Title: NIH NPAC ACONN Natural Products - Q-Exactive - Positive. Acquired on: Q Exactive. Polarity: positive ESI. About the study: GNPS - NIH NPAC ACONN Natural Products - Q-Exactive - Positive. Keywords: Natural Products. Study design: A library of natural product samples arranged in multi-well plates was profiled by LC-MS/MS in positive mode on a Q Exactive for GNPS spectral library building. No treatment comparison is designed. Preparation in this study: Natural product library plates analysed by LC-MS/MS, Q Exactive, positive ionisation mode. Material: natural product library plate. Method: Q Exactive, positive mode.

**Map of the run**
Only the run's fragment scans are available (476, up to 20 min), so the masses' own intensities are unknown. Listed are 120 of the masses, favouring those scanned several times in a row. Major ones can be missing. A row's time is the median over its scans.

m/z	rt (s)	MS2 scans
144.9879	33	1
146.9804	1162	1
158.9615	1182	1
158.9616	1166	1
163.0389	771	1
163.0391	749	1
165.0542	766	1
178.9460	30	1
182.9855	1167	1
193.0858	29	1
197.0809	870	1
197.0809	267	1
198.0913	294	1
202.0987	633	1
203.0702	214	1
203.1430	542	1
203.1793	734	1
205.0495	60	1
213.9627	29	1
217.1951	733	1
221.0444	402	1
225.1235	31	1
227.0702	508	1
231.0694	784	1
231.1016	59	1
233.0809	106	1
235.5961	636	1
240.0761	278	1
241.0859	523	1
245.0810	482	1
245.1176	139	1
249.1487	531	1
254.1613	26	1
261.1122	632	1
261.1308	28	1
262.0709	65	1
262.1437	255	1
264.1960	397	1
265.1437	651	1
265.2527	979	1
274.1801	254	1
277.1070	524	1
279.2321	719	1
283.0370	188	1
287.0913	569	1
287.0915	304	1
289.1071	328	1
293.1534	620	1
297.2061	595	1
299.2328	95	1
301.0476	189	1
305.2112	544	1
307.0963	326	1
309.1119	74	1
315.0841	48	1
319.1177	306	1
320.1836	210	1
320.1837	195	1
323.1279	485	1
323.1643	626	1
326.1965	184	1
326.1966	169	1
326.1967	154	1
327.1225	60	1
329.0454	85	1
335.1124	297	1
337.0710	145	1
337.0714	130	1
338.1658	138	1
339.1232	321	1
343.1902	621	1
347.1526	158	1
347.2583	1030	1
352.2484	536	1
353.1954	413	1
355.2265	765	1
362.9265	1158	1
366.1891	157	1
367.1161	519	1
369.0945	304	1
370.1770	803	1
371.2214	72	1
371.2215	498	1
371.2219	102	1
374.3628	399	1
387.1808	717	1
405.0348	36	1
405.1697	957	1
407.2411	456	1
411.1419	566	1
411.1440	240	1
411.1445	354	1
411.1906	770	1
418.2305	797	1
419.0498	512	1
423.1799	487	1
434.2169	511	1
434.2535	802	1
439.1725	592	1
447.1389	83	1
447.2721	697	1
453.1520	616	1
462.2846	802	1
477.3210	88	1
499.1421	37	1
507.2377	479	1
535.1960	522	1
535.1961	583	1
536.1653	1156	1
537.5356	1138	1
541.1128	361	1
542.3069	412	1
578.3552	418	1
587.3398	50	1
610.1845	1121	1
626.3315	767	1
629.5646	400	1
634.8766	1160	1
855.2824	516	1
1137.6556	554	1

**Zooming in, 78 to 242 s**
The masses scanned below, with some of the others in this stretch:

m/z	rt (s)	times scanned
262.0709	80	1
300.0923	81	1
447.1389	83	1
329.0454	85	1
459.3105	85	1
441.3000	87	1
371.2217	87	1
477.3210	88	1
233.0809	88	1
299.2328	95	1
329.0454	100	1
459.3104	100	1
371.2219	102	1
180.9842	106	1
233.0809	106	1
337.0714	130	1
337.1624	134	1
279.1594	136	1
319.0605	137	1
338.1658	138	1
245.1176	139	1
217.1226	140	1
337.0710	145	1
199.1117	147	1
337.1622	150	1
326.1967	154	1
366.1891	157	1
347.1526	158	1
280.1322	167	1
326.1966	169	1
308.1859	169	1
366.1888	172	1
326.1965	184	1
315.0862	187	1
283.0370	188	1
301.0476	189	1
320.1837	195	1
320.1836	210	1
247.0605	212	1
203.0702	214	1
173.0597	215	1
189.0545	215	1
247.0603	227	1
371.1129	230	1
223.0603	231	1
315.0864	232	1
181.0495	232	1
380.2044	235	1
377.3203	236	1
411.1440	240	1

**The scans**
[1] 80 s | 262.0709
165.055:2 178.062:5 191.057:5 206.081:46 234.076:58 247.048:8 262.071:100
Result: Composition C13H12NO5+; not identified further. Confidence 0.98.
Peaks:
262.071 C13H12NO5+ (precursor)
247.048 C12H9NO5+•
234.076 C12H12NO4+ loss of CO
206.081 C11H12NO3+ loss of C2O2
165.055 C9H9O3+ loss of C4H3NO2

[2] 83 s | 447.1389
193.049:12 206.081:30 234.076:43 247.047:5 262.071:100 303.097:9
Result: [M+H]+ of Trichodermamide C (C21H22N2O9); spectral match. COc1ccc2cc(N(C)C(=O)C3=NOC4C(O)C=CC(O)C4(O)C3)c(=O)oc2c1OC. (Phenylpropanoids and polyketides > Coumarins and derivatives).
Peaks:
303.097 C15H15N2O5+
262.071 C13H12NO5+ (*C(=O)N(C)c1cc2ccc(OC)c(OC)c2oc1=O)
234.076 C12H12NO4+ (*N(C)c1cc2ccc(OC)c(OC)c2oc1=O)
206.081 C11H12NO3+
193.049 C10H9O4+

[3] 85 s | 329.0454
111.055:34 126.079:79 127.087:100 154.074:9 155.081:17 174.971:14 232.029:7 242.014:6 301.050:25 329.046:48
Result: Candidate ion formulas, none certain: C14H15Cl2N2O3+ 0.57. The first would be C14H14Cl2N2O3 as [M+H]+. Under C14H15Cl2N2O3+: fragments: 301.050 C13H15Cl2N2O2+, 242.014 C11H10Cl2NO+, 232.029 C10H12Cl2NO+, 174.971 C7H5Cl2O+, 155.081 C7H11N2O2+, 127.087 C6H11N2O+, 111.055 C5H7N2O+. Mass differences fit CO to 301.050.

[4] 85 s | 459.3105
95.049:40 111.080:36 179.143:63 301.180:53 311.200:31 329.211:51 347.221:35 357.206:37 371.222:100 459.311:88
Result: Composition C28H43O5+; not identified further. Confidence 1.00. Class: Steroids and steroid derivatives.
Peaks:
459.311 C28H43O5+ (precursor)
371.222 C23H31O4+ loss of C5H12O
357.206 C22H29O4+
347.221 C21H31O4+
329.211 C21H29O3+
311.200 C21H27O2+
301.180 C19H25O3+
179.143 C12H19O+
111.080 C7H11O+
95.049 C6H7O+

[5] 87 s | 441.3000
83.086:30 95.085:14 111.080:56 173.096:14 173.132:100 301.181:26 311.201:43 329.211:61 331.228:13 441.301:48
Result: Composition C28H41O4+; not identified further. Confidence 0.97.
Peaks:
441.301 C28H41O4+ (precursor)
329.211 C21H29O3+
311.201 C21H27O2+
173.132 C13H17+
173.096 C12H13O+
111.080 C7H11O+
95.085 C7H11+
83.086 C6H11+

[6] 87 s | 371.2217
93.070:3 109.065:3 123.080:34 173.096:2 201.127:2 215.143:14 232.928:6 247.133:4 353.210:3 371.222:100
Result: Composition C23H31O4+; not identified further. Confidence 0.99.
Peaks:
371.222 C23H31O4+ (precursor)
247.133 C15H19O3+
215.143 C15H19O+
201.127 C14H17O+
173.096 C12H13O+
123.080 C8H11O+
109.065 C7H9O+
93.070 C7H9+

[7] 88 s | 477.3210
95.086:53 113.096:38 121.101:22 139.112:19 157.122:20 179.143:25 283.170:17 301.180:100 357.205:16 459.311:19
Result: Composition C28H45O6+; not identified further. Confidence 1.00. Class: Steroids and steroid derivatives.
Peaks:
459.311 C28H43O5+ loss of H2O
301.180 C19H25O3+
179.143 C12H19O+
157.122 C9H17O2+
139.112 C9H15O+
121.101 C9H13+
113.096 C7H13O+
95.086 C7H11+

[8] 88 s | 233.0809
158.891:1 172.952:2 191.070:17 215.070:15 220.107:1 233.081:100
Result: Ion C13H13O4+, likely [M+H]+ of C13H12O4; structure open. Confidence 0.87.
Peaks:
233.081 C13H13O4+ (precursor)
215.070 C13H11O3+ loss of H2O
191.070 C11H11O3+ loss of C2H2O
Chance of each structure for C13H12O4 [M+H]+:
Cassiachromone, CC(=O)Cc1cc(O)cc2oc(C)cc(=O)c12, p=0.23
1-(1,6,8-trihydroxy-3-methylnaphthalen-2-yl)ethan-1-one, CC(=O)c1c(C)cc2cc(O)cc(O)c2c1O, p=0.07
Benzofuran, 2,5-diacetyl-6-methoxy-, COc1cc2oc(C(C)=O)cc2cc1C(C)=O, p=0.04
not listed, p=0.66

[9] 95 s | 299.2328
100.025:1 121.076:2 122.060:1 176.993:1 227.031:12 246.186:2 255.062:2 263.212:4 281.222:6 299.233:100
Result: Mass differences fit H2O to 281.222, 2 H2O to 263.212.

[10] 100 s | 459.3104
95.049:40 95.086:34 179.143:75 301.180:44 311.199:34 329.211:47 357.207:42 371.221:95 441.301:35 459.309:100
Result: Composition C28H43O5+; not identified further. Confidence 1.00. Class: Steroids and steroid derivatives.
Peaks:
459.309 C28H43O5+ (precursor)
441.301 C28H41O4+ loss of H2O
371.221 C23H31O4+ loss of C5H12O
357.207 C22H29O4+
329.211 C21H29O3+
311.199 C21H27O2+
301.180 C19H25O3+
179.143 C12H19O+
95.086 C7H11+
95.049 C6H7O+

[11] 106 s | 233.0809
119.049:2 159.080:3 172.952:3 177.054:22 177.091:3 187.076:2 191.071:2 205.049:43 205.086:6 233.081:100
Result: Composition C13H13O4+; not identified further. Confidence 0.99.
Peaks:
233.081 C13H13O4+ (precursor)
205.086 C12H13O3+ loss of CO
205.049 C11H9O4+ loss of C2H4
187.076 C12H11O2+ loss of CH2O2
177.091 C11H13O2+ loss of C2O2
177.054 C10H9O3+ loss of C3H4O
159.080 C11H11O+ loss of C2H2O3
119.049 C8H7O+

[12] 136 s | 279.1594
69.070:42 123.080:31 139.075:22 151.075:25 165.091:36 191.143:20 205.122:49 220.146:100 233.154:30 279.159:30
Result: Best ion formula, uncertain: C16H23O4+. Confidence 0.83.
Peaks:
279.159 C16H23O4+ (precursor)
233.154 C15H21O2+ loss of CH2O2
220.146 C14H20O2+•
205.122 C13H17O2+ loss of C3H6O2
191.143 C13H19O+ loss of C3H4O3
165.091 C10H13O2+
151.075 C9H11O2+
139.075 C8H11O2+
123.080 C8H11O+
69.070 C5H9+

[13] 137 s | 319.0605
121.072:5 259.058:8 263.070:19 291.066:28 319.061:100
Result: Best ion formula, uncertain: C19H11O5+. Confidence 0.76.
Peaks:
319.061 C19H11O5+ (precursor)
291.066 C18H11O4+ loss of CO
263.070 C17H11O3+ loss of C2O2

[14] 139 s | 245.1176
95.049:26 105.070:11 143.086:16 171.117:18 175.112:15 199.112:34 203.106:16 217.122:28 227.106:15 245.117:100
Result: Composition C15H17O3+; not identified further. Confidence 1.00.
Peaks:
245.117 C15H17O3+ (precursor)
227.106 C15H15O2+ loss of H2O
217.122 C14H17O2+ loss of CO
203.106 C13H15O2+ loss of C2H2O
199.112 C14H15O+ loss of CH2O2
175.112 C12H15O+ loss of C3H2O2
171.117 C13H15+ loss of C2H2O3
143.086 C11H11+
105.070 C8H9+
95.049 C6H7O+

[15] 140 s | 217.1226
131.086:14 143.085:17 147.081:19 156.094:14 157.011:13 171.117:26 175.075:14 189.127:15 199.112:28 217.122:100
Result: Composition C14H17O2+; not identified further. Confidence 1.00.
Peaks:
217.122 C14H17O2+ (precursor)
199.112 C14H15O+ loss of H2O
189.127 C13H17O+ loss of CO
175.075 C11H11O2+ loss of C3H6
171.117 C13H15+ loss of CH2O2
156.094 C12H12+•
147.081 C10H11O+ loss of C4H6O
143.085 C11H11+ loss of C3H6O2
131.086 C10H11+ loss of C4H6O2

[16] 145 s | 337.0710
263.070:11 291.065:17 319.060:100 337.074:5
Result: Ion C19H13O6+, likely [M+H]+ of C19H12O6; structure open. Confidence 0.79.
Peaks:
337.074 C19H13O6+ (precursor)
319.060 C19H11O5+ loss of H2O
291.065 C18H11O4+ loss of CH2O2
263.070 C17H11O3+ loss of C2H2O3
Chance of each structure for C19H12O6 [M+H]+:
O=C1c2c(O)cccc2C(O)C12Oc1ccc3cccc(O)c3c1O2, p=0.10
not listed, p=0.90

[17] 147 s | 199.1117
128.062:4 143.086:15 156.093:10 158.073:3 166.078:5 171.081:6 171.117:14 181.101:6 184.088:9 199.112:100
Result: Composition C14H15O+; not identified further. Confidence 1.00.
Peaks:
199.112 C14H15O+ (precursor)
184.088 C13H12O+•
181.101 C14H13+ loss of H2O
171.117 C13H15+ loss of CO
171.081 C12H11O+ loss of C2H4
166.078 C13H10+•
158.073 C11H10O+•
156.093 C12H12+•
143.086 C11H11+ loss of C3H4O
128.062 C10H8+•

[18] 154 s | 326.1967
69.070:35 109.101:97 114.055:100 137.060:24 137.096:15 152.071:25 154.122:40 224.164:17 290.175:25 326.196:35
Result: Composition C17H28NO5+; not identified further. Confidence 1.00.
Peaks:
326.196 C17H28NO5+ (precursor)
290.175 C17H24NO3+ loss of 2 H2O
224.164 C13H22NO2+
154.122 C9H16NO+
152.071 C8H10NO2+
137.096 C9H13O+
137.060 C8H9O2+
114.055 C5H8NO2+
109.101 C8H13+
69.070 C5H9+

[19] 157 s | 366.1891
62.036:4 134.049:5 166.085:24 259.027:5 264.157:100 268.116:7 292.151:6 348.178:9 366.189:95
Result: C17H29NO6, [M+Na]+: 3-hydroxy-6-[[(E)-3-hydroxy-2,4-dimethylhept-4-enoyl]amino]-2,4-dimethyl-5-oxohexanoic acid or an isomer (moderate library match). CCC=C(C)C(O)C(C)C(=O)NCC(=O)C(C)C(O)C(C)C(=O)O. Class: Hydroxy acids and derivatives.
Peaks:
366.189 C17H29NNaO6+ (precursor)
348.178 C17H27NNaO5+ loss of H2O
292.151 C14H23NNaO4+ loss of C3H6O2
268.116 C11H19NNaO5+ loss of C6H10O
264.157 C13H23NNaO3+
166.085 C7H13NNaO2+

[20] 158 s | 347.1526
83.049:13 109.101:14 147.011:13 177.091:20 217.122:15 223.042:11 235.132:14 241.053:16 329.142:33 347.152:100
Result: Candidate ion formulas, none certain: C16H27O6S+ 0.25. Mass differences fit H2O to 329.142. Fragments with one fitting formula: 109.101 C8H13+, 83.049 C5H7O+.

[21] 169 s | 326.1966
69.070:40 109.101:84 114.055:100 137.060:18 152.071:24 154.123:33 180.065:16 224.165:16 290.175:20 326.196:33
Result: Composition C17H28NO5+; not identified further. Confidence 1.00.
Peaks:
326.196 C17H28NO5+ (precursor)
290.175 C17H24NO3+ loss of 2 H2O
224.165 C13H22NO2+
180.065 C9H10NO3+
154.123 C9H16NO+
152.071 C8H10NO2+
137.060 C8H9O2+
114.055 C5H8NO2+
109.101 C8H13+
69.070 C5H9+

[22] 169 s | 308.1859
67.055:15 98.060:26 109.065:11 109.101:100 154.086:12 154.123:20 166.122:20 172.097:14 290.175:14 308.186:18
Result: Composition C17H26NO4+; not identified further. Confidence 1.00.
Peaks:
308.186 C17H26NO4+ (precursor)
290.175 C17H24NO3+ loss of H2O
172.097 C8H14NO3+
166.122 C10H16NO+
154.123 C9H16NO+
154.086 C8H12NO2+
109.101 C8H13+
109.065 C7H9O+
98.060 C5H8NO+
67.055 C5H7+
Chance of each structure for C17H27NO5 [M+H-H2O]+:
Alpiniamide C, CCC=C(C)C(O)C(C)C(=O)NCC(=O)C(C)=CC(C)C(=O)O, p=0.11
not listed, p=0.89

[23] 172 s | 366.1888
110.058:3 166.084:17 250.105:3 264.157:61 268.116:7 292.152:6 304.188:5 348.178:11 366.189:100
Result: [M+Na]+, C17H29NO6, CCC=C(C)C(O)C(C)C(=O)NCC(=O)C(C)C(O)C(C)C(=O)O, 3-hydroxy-6-[[(E)-3-hydroxy-2,4-dimethylhept-4-enoyl]amino]-2,4-dimethyl-5-oxohexanoic acid [level 2]. Belongs to Organic acids and derivatives / Hydroxy acids and derivatives.
Peaks:
366.189 C17H29NNaO6+ (precursor)
348.178 C17H27NNaO5+ loss of H2O
292.152 C14H23NNaO4+ loss of C3H6O2
268.116 C11H19NNaO5+ loss of C6H10O
264.157 C13H23NNaO3+
250.105 C11H17NNaO4+
166.084 C7H13NNaO2+
110.058 C4H9NNaO+

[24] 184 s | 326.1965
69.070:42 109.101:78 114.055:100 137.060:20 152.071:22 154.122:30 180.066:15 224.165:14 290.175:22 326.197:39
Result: Composition C17H28NO5+; not identified further. Confidence 1.00.
Peaks:
326.197 C17H28NO5+ (precursor)
290.175 C17H24NO3+ loss of 2 H2O
224.165 C13H22NO2+
180.066 C9H10NO3+
154.122 C9H16NO+
152.071 C8H10NO2+
137.060 C8H9O2+
114.055 C5H8NO2+
109.101 C8H13+
69.070 C5H9+

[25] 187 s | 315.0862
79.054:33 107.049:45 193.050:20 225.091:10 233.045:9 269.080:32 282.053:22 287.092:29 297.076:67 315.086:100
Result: Composition C17H15O6+; not identified further. Confidence 1.00.
Peaks:
315.086 C17H15O6+ (precursor)
297.076 C17H13O5+ loss of H2O
287.092 C16H15O5+ loss of CO
282.053 C16H10O5+•
269.080 C16H13O4+ loss of CH2O2
233.045 C12H9O5+ loss of C5H6O
225.091 C15H13O2+ loss of C2H2O4
193.050 C10H9O4+
107.049 C7H7O+
79.054 C6H7+

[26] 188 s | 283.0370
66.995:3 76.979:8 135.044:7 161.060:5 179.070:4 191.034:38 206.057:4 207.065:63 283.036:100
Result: Candidate ion formulas, none certain: C12H12O6P+ 0.61; C13H12ClO5+ 0.33. The first would be C12H11O6P as [M+H]+. Under C12H12O6P+: assigned ions: 179.070 C10H11O3+, 161.060 C10H9O2+, 135.044 C8H7O2+.

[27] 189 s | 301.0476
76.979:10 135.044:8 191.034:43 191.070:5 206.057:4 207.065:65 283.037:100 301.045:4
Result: Likely metal adduct ion. Confidence 0.68.

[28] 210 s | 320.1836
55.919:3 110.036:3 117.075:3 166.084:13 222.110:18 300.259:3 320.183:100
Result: Best ion formula, uncertain: C16H27NNaO4+. Confidence 0.72.
Peaks:
320.183 C16H27NNaO4+ (precursor)
222.110 C10H17NNaO3+ loss of C6H10O
166.084 C7H13NNaO2+
110.036 C6H6O2+•

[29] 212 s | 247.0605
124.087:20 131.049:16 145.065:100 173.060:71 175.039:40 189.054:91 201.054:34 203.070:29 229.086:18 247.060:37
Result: Composition C13H11O5+; not identified further. Confidence 0.99.
Peaks:
247.060 C13H11O5+ (precursor)
203.070 C12H11O3+ loss of CO2
201.054 C12H9O3+ loss of CH2O2
189.054 C11H9O3+ loss of C2H2O2
175.039 C10H7O3+ loss of C3H4O2
173.060 C11H9O2+ loss of C2H2O3
145.065 C10H9O+
131.049 C9H7O+

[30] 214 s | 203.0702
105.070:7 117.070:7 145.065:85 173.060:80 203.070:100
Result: Composition C12H11O3+; not identified further. Confidence 0.97.
Peaks:
203.070 C12H11O3+ (precursor)
173.060 C11H9O2+ loss of CH2O
145.065 C10H9O+ loss of C2H2O2
117.070 C9H9+ loss of C3H2O3
105.070 C8H9+ loss of C4H2O3

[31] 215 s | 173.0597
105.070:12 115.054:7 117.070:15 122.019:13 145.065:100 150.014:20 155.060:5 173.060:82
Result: Composition C11H9O2+; not identified further. Confidence 1.00.
Peaks:
173.060 C11H9O2+ (precursor)
145.065 C10H9O+ loss of CO
117.070 C9H9+ loss of C2O2
115.054 C9H7+ loss of C2H2O2

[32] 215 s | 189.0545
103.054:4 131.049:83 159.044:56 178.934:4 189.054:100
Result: Composition C11H9O3+; not identified further. Confidence 1.00.
Peaks:
189.054 C11H9O3+ (precursor)
159.044 C10H7O2+ loss of CH2O
131.049 C9H7O+ loss of C2H2O2
103.054 C8H7+ loss of C3H2O3

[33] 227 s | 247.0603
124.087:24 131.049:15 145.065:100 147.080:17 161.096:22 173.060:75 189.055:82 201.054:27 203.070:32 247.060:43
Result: Ion C13H11O5+, likely [M+H]+ of C13H10O5; structure open. Confidence 0.83.
Peaks:
247.060 C13H11O5+ (precursor)
203.070 C12H11O3+ loss of CO2
201.054 C12H9O3+ loss of CH2O2
189.055 C11H9O3+ loss of C2H2O2
173.060 C11H9O2+ loss of C2H2O3
147.080 C10H11O+ loss of C3O4
145.065 C10H9O+
131.049 C9H7O+
Chance of each structure for C13H10O5 [M+H]+:
O=C1OCC2C(=O)c3cc4c(cc3CC12)OCO4, p=0.13
O=C1OCC2C3OC(c4cc5c(cc43)OCO5)C12, p=0.13
not listed, p=0.74

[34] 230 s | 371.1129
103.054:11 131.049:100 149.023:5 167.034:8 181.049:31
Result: Ion C20H19O7+, likely [M+H]+ of C20H18O7; structure open. Confidence 0.80.
Peaks:
181.049 C9H9O4+
167.034 C8H7O4+
149.023 C8H5O3+
131.049 C9H7O+
103.054 C8H7+

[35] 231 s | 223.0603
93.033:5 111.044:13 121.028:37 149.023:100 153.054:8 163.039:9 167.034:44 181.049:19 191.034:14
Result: Composition C11H11O5+; not identified further. Confidence 1.00.
Peaks:
191.034 C10H7O4+ loss of CH4O
181.049 C9H9O4+ loss of C2H2O
167.034 C8H7O4+ loss of C3H4O
163.039 C9H7O3+ loss of C2H4O2
153.054 C8H9O3+ loss of C3H2O2
149.023 C8H5O3+ loss of C3H6O2
121.028 C7H5O2+
111.044 C6H7O2+
93.033 C6H5O+

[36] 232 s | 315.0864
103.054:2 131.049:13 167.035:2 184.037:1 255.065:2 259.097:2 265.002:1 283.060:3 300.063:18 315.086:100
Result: Tentatively Odoratin, COc1ccc(-c2coc3cc(O)c(OC)cc3c2=O)cc1O or a related isomer (C17H14O6, [M+H]+). Confidence 0.61. Class: Isoflavonoids.
Peaks:
315.086 C17H15O6+ (precursor)
300.063 C16H12O6+•
283.060 C16H11O5+ loss of CH4O
259.097 C15H15O4+ loss of C2O2
255.065 C15H11O4+ loss of C2H4O2
167.035 C8H7O4+
131.049 C9H7O+
103.054 C8H7+
Chance of each structure for C17H14O6 [M+H]+:
Odoratin, COc1ccc(-c2coc3cc(O)c(OC)cc3c2=O)cc1O, p=0.14
7,3'-Di-O-methylorobol, COc1cc(O)c2c(=O)c(-c3ccc(O)c(OC)c3)coc2c1, p=0.14
3'-Hydroxy-8-O-methylretusin, COc1ccc(-c2coc3c(OC)c(O)ccc3c2=O)cc1O, p=0.03
not listed, p=0.69

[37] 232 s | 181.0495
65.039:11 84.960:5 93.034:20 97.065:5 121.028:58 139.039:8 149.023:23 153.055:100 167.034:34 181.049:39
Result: Composition C9H9O4+; not identified further. Confidence 1.00.
Peaks:
181.049 C9H9O4+ (precursor)
167.034 C8H7O4+ loss of CH2
153.055 C8H9O3+ loss of CO
149.023 C8H5O3+ loss of CH4O
139.039 C7H7O3+ loss of C2H2O
121.028 C7H5O2+ loss of C2H4O2
97.065 C6H9O+ loss of C3O3
93.034 C6H5O+ loss of C3H4O3
65.039 C5H5+

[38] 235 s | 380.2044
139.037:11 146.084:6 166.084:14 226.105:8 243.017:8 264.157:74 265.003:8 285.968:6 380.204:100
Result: Ion C18H31NNaO6+, likely [M+Na]+ of C18H31NO6; structure open. Confidence 0.94. Class: Hydroxy acids and derivatives.
Peaks:
380.204 C18H31NNaO6+ (precursor)
264.157 C13H23NNaO3+
226.105 C9H17NNaO4+
166.084 C7H13NNaO2+
139.037 C5H8NaO3+
Chance of each structure for C18H31NO6 [M+Na]+:
CCC=C(C)C(O)C(C)C(=O)NCC(=O)C(C)C(O)C(C)C(=O)OC, p=0.19
not listed, p=0.81

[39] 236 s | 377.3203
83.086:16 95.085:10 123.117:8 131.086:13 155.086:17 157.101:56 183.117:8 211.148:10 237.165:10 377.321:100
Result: Best ion formula, uncertain: C28H41+. Confidence 0.81.
Peaks:
377.321 C28H41+ (precursor)
211.148 C16H19+
183.117 C14H15+
157.101 C12H13+
155.086 C12H11+
131.086 C10H11+
123.117 C9H15+
95.085 C7H11+
83.086 C6H11+

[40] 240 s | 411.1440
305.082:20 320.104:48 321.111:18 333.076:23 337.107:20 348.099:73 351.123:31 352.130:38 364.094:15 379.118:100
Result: Composition C23H23O7+; not identified further. Confidence 0.98.
Peaks:
379.118 C22H19O6+ loss of CH4O
364.094 C21H16O6+•
352.130 C21H20O5+•
351.123 C21H19O5+ loss of C2H4O2
348.099 C21H16O5+•
337.107 C20H17O5+ loss of C3H6O2
333.076 C20H13O5+
321.111 C20H17O4+ loss of C3H6O3
320.104 C20H16O4+•
305.082 C19H13O4+
Chance of each structure for C23H24O8 [M+H-H2O]+:
COC(=O)C1C(CO)=Cc2cc3c(cc2C1c1cc(OC)c(OC)c(OC)c1)OCO3, p=0.22
COC(=O)C1=Cc2cc3c(cc2C(c2cc(OC)c(OC)c(OC)c2)C1CO)OCO3 (in silico), p=0.04
COc1cc(C2c3cc4c(cc3C(OC)C3COC(=O)C23)OCO4)cc(OC)c1OC, p=0.03
COc1cc(C2c3cc4c(cc3C(OC)C3C(=O)OCC23)OCO4)cc(OC)c1OC, p=0.03
not listed, p=0.68

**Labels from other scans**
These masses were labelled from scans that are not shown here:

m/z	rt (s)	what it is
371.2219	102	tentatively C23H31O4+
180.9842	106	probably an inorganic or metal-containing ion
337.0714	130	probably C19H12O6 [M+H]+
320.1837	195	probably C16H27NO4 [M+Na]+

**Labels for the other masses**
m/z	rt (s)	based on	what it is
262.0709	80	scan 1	C13H12NO5+
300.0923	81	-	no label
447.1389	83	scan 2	putatively Trichodermamide C, C21H22N2O9 [M+H]+
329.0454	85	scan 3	no label
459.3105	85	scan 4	C28H43O5+
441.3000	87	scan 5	C28H41O4+
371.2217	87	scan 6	C23H31O4+
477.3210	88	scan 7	C28H45O6+
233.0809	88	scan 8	probably C13H12O4 [M+H]+
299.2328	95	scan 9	no label
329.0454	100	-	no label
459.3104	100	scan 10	C28H43O5+
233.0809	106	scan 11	C13H13O4+
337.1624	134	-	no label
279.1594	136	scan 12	tentatively C16H23O4+
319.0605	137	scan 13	tentatively C19H11O5+
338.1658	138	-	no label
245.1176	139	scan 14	C15H17O3+
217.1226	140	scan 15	C14H17O2+
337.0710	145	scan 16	probably C19H12O6 [M+H]+
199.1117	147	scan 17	C14H15O+
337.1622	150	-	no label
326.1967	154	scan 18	C17H28NO5+
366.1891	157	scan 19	tentatively 3-hydroxy-6-[[(E)-3-hydroxy-2,4-dimethylhept-4-enoyl]amino]-2,4-dimethyl-5-oxohexanoic acid or an isomer, C17H29NO6 [M+Na]+
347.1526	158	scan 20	no label
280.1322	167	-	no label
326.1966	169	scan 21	C17H28NO5+
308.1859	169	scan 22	C17H26NO4+
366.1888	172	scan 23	putatively 3-hydroxy-6-[[(E)-3-hydroxy-2,4-dimethylhept-4-enoyl]amino]-2,4-dimethyl-5-oxohexanoic acid, C17H29NO6 [M+Na]+
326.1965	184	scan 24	C17H28NO5+
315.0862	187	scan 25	C17H15O6+
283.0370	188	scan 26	no label
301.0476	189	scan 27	probably a metal adduct ion
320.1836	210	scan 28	tentatively C16H27NNaO4+
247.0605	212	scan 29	C13H11O5+
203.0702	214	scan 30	C12H11O3+
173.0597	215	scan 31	C11H9O2+
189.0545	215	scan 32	C11H9O3+
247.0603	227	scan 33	probably C13H10O5 [M+H]+
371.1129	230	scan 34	probably C20H18O7 [M+H]+
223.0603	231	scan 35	C11H11O5+
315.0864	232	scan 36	tentatively Odoratin or an isomer, C17H14O6 [M+H]+
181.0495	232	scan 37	C9H9O4+
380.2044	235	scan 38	probably C18H31NO6 [M+Na]+
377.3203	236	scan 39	tentatively C28H41+
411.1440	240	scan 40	C23H23O7+